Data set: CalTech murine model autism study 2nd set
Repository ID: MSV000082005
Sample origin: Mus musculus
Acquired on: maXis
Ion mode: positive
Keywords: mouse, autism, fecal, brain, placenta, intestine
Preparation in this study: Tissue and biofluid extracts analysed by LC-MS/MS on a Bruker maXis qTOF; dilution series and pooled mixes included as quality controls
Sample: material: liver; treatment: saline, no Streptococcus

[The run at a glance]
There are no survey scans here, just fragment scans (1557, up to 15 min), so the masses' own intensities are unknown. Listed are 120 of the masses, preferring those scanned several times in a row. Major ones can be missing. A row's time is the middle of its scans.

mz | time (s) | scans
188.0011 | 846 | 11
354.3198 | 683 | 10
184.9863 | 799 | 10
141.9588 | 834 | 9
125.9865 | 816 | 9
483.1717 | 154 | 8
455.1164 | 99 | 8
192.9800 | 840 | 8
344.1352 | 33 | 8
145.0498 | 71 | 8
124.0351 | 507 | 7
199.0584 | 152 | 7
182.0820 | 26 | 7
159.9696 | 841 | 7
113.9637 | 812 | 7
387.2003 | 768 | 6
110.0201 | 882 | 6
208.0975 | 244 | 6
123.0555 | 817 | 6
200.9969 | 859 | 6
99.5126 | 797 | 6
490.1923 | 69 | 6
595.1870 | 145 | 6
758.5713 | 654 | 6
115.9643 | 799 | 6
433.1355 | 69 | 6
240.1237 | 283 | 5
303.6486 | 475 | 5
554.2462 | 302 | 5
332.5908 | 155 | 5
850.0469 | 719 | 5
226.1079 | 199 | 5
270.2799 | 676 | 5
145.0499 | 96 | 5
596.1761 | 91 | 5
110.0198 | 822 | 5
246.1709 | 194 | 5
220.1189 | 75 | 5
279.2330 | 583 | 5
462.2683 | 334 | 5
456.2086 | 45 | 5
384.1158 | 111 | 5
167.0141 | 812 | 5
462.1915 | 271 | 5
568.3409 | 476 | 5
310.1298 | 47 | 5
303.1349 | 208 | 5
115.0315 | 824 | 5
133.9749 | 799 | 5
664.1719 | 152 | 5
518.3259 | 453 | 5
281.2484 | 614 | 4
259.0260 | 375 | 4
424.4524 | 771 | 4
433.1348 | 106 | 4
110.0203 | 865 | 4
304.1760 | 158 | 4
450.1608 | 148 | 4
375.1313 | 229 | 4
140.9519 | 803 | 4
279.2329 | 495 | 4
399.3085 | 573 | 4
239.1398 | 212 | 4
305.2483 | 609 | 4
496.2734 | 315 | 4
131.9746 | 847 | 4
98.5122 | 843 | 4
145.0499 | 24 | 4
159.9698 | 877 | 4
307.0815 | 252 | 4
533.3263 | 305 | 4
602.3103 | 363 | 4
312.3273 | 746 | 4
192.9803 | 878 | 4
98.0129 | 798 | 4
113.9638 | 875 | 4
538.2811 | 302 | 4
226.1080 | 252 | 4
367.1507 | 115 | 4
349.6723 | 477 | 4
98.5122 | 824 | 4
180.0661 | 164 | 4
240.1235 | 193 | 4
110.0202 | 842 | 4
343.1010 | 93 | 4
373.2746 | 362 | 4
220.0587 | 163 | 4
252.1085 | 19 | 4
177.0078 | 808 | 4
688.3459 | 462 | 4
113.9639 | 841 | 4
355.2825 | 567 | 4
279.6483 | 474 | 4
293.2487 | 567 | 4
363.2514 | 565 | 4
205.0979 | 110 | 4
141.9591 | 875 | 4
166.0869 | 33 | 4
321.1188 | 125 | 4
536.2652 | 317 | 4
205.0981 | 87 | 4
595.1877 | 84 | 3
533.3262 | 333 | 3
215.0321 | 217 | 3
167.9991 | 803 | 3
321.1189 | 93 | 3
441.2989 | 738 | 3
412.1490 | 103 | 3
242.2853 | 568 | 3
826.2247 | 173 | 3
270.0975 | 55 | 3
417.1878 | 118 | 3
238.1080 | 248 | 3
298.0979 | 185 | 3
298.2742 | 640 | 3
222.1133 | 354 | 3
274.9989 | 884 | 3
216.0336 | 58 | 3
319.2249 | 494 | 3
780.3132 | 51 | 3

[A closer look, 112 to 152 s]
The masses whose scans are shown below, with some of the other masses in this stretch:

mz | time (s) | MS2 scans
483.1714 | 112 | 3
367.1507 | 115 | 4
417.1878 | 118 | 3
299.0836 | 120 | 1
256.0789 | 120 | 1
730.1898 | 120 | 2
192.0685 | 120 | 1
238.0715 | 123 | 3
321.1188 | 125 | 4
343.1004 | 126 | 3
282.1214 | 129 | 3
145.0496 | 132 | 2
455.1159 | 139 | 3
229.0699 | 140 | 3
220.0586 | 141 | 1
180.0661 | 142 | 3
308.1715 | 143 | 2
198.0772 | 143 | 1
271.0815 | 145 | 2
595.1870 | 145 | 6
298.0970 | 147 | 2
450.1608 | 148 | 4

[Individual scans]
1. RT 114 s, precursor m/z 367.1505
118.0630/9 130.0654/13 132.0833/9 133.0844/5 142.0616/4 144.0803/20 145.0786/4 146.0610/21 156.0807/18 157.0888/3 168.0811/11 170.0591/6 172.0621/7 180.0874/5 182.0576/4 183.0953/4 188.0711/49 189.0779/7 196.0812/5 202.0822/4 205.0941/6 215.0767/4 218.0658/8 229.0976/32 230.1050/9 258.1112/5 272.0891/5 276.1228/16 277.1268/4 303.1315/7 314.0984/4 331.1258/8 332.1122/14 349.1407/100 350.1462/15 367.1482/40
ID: [M+H]+ of C17H22N2O7; probably 1-beta-D-Glucopyranosyl-L-tryptophan, NC(Cc1cn(C2OC(CO)C(O)C(O)C2O)c2ccccc12)C(=O)O or a near isomer.
Peaks: 130.0654: C9H8N+ | 144.0803: C10H10N+ | 146.0610: C9H8NO+ | 156.0807: C11H10N+ | 168.0811: C12H10N+ | 170.0591: C11H8NO+ | 172.0621: C7H10NO4+ | 180.0874: C6H14NO5+ | 188.0711: C11H10NO2+ | 196.0812: C6H14NO6+ | 218.0658: C8H12NO6+ | 229.0976: C13H13N2O2+ | 258.1112: C15H16NO3+ | 276.1228: C15H18NO4+ loss of C2H5NO3 | 332.1122: C17H18NO6+ loss of H2O + NH3 | 349.1407: C17H21N2O6+ loss of H2O | 367.1482: C17H23N2O7+ precursor

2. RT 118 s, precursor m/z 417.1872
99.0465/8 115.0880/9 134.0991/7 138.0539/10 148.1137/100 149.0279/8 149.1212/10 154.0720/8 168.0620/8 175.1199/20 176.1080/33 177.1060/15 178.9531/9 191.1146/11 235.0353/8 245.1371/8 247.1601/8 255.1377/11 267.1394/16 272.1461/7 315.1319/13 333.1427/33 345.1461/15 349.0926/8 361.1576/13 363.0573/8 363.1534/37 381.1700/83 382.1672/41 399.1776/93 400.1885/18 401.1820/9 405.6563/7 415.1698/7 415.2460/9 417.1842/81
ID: Losses from the precursor: H2O to 399.1776, 3 H2O to 363.1534. Fragments with one fitting formula: 115.0880 C5H11N2O+.

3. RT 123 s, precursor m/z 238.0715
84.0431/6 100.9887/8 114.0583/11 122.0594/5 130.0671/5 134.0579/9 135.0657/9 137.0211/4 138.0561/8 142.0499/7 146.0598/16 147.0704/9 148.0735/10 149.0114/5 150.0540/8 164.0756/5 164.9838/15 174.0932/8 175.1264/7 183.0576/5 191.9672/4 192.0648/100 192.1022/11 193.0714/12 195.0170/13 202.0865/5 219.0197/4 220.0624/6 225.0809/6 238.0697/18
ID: C11H12NO5+; most likely C11H11NO5 as [M+H]+. No structure assigned.
Peaks: 122.0594: C7H8NO+ | 138.0561: C7H8NO2+ | 142.0499: C6H8NO3+ loss of C5H4O2 | 146.0598: C9H8NO+ loss of C2H4O4 | 150.0540: C8H8NO2+ loss of C3H4O3 | 192.0648: C10H10NO3+ loss of CH2O2 | 195.0170: C8H5NO5+• | 220.0624: C11H10NO4+ loss of H2O | 238.0697: C11H12NO5+ precursor

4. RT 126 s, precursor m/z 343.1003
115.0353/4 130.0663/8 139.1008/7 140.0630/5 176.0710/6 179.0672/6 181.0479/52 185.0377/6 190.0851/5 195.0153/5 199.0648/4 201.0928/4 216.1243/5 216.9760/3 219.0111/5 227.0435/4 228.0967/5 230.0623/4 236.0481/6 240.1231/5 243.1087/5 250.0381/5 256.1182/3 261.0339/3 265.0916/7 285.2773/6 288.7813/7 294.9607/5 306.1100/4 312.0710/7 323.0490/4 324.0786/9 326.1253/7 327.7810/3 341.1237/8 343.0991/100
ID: Ion formula probably C13H20NaO9+.

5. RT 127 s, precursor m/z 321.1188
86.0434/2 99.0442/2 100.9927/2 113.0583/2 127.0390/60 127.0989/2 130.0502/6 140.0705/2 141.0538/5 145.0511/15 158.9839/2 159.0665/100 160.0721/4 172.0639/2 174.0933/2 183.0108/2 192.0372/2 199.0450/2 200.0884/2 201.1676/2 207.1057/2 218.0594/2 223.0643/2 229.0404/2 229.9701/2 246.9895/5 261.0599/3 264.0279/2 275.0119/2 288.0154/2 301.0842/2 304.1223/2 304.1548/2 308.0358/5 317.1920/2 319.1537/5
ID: C13H21O9+; most likely C13H20O9 as [M+H]+. No structure assigned.
Peaks: 127.0390: C6H7O3+ | 141.0538: C7H9O3+ | 159.0665: C7H11O4+
Possible structures for C13H20O9 [M+H]+ (probability): 16% COC1=CC(=O)OC(C)C1OC1OC(CO)C(O)C(O)C1O (in silico) | 84% something else

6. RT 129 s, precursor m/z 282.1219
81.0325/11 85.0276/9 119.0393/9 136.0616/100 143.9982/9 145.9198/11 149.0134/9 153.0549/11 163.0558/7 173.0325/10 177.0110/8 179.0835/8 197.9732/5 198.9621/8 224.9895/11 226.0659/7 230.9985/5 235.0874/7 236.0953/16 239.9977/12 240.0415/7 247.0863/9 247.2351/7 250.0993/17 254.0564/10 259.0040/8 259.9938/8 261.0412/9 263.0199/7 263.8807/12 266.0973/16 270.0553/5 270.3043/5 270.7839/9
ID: Ion formula probably C11H16N5O4+. This scan alone may not settle the call.
Peaks: 85.0276: C4H5O2+ | 136.0616: C5H6N5+ | 153.0549: C8H9O3+

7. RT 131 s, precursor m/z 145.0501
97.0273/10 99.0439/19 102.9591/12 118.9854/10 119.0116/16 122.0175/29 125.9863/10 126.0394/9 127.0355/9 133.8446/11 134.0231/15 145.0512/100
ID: The ion is C6H9O4+.

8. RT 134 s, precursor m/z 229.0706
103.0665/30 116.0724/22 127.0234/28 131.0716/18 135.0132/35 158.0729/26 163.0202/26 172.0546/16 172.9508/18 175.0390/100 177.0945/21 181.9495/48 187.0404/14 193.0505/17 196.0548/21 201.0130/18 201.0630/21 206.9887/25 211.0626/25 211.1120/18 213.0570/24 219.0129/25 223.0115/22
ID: Losses from the precursor: 2 H2O to 193.0505, 3 H2O to 175.0390.

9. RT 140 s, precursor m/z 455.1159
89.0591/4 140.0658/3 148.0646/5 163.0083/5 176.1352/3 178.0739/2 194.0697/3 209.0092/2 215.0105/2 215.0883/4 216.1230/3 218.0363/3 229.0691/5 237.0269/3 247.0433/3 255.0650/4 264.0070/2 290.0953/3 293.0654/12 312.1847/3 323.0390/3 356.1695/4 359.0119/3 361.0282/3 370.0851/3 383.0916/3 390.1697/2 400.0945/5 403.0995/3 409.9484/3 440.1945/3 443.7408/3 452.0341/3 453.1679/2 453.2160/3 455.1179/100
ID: Ion formula probably C18H24NaO12+.

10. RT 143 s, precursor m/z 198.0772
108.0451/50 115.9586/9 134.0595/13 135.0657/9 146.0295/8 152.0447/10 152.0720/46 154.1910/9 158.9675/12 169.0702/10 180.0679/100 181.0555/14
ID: Ion formula probably C9H12NO4+. Another ion of the same compound would help confirm this.

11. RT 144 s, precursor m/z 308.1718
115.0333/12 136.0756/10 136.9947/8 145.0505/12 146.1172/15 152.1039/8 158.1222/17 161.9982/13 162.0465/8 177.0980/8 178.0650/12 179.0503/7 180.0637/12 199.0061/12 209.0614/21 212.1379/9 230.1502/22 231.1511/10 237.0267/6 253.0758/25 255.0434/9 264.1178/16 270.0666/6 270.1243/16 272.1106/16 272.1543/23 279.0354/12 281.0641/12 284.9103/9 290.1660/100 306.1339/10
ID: Ion formula probably C13H26NO7+. This scan alone may not settle the call. Much of the strong signal is not assigned to this ion.

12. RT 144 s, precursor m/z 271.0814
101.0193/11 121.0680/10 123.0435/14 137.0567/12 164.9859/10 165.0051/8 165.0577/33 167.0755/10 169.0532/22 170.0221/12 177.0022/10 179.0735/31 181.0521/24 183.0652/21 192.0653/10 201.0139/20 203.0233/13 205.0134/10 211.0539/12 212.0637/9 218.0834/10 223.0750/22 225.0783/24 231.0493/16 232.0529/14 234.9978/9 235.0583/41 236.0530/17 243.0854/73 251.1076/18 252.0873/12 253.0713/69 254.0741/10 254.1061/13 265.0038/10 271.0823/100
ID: Ion formula probably C12H15O7+.

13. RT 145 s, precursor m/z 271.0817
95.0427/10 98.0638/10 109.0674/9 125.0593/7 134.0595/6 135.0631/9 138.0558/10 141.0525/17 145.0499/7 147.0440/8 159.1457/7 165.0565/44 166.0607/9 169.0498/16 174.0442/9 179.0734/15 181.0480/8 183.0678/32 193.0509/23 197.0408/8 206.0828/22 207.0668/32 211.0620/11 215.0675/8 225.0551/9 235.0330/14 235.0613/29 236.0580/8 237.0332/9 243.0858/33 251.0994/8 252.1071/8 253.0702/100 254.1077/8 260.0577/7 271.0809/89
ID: The ion is C12H15O7+.
Peaks: 125.0593: C7H9O2+ | 145.0499: C6H9O4+ | 147.0440: C9H7O2+ | 169.0498: C8H9O4+ | 193.0509: C10H9O4+ loss of C2H6O3 | 207.0668: C11H11O4+ loss of CH2O2 + H2O | 211.0620: C10H11O5+ loss of C2H4O2 | 235.0613: C12H11O5+ loss of 2 H2O | 243.0858: C11H15O6+ loss of CO | 253.0702: C12H13O6+ loss of H2O | 271.0809: C12H15O7+ precursor

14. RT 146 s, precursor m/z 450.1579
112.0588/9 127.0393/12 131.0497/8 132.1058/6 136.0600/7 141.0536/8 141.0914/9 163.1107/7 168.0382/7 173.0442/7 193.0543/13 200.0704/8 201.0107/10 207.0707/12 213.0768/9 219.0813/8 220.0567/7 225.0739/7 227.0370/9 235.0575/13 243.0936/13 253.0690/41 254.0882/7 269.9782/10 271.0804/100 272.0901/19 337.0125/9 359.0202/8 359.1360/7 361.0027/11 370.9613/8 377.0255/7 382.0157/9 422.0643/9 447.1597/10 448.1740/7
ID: Ion formula probably C18H28NO12+. This scan alone may not settle the call.
Peaks: 127.0393: C6H7O3+ | 131.0497: C9H7O+ | 141.0914: C8H13O2+ | 163.1107: C11H15O+ | 173.0442: C7H9O5+ | 200.0704: C12H10NO2+ | 213.0768: C10H13O5+ | 219.0813: C16H11O+ | 254.0882: C8H16NO8+ | 271.0804: C12H15O7+ | 359.1360: C16H23O9+ loss of C2H5NO3

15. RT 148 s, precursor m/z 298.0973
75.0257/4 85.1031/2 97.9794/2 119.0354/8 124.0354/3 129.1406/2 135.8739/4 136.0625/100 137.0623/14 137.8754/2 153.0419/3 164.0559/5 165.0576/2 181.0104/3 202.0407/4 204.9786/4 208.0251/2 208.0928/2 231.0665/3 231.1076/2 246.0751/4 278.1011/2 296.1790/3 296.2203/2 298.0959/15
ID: Tentatively 5'-methylthioadenosine, CSCC1OC(n2cnc3c(N)ncnc32)C(O)C1O or a related isomer (C11H15N5O3S, [M+H]+).
Peaks: 119.0354: C5H3N4+ | 136.0625: C5H6N5+ | 137.0623: C5H13O2S+ | 164.0559: C6H6N5O+ | 298.0959: C11H16N5O3S+ precursor
Possible structures for C11H15N5O3S [M+H]+ (probability): 35% 5'-methylthioadenosine, CSCC1OC(n2cnc3c(N)ncnc32)C(O)C1O | 65% something else

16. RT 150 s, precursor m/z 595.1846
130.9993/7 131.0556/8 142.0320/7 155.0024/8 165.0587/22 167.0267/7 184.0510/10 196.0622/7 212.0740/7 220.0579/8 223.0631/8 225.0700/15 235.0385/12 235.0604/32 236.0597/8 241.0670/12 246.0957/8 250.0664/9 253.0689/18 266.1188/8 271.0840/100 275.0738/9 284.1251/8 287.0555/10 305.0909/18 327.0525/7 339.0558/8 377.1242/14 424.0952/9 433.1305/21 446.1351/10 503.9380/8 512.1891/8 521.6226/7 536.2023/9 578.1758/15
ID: Ion formula probably C24H35O17+. This scan alone may not settle the call. Much of the strong signal is not assigned to this ion.

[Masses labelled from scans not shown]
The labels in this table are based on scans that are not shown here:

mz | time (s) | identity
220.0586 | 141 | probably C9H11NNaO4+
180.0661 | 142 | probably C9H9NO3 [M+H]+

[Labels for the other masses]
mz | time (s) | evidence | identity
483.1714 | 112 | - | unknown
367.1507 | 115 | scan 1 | likely 1-beta-D-Glucopyranosyl-L-tryptophan or an isomer, C17H22N2O7 [M+H]+
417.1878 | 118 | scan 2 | unknown
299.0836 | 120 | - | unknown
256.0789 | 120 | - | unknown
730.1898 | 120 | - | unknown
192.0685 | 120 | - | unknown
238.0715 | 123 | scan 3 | probably C11H11NO5 [M+H]+
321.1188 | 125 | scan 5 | probably C13H20O9 [M+H]+
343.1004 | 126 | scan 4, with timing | probably [M+Na]+ of the molecule that gives 321.1188 (C13H20O9)
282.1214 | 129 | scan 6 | tentatively C11H16N5O4+
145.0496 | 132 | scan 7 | probably C6H9O4+
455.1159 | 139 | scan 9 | tentatively C18H24NaO12+
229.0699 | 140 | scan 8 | unknown
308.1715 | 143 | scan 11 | tentatively C13H26NO7+ (the spectrum may be mixed)
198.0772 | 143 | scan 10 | tentatively C9H12NO4+
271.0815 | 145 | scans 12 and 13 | tentatively C12H15O7+
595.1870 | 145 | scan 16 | tentatively C24H35O17+ (the spectrum may be mixed)
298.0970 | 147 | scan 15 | tentatively 5'-methylthioadenosine or an isomer, C11H15N5O3S [M+H]+
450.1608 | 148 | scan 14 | tentatively C18H28NO12+

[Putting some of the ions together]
- At 125 s, 2 masses probably come from one molecule, C13H20O9: 321.1188 [M+H]+ and 343.1004 [M+Na]+.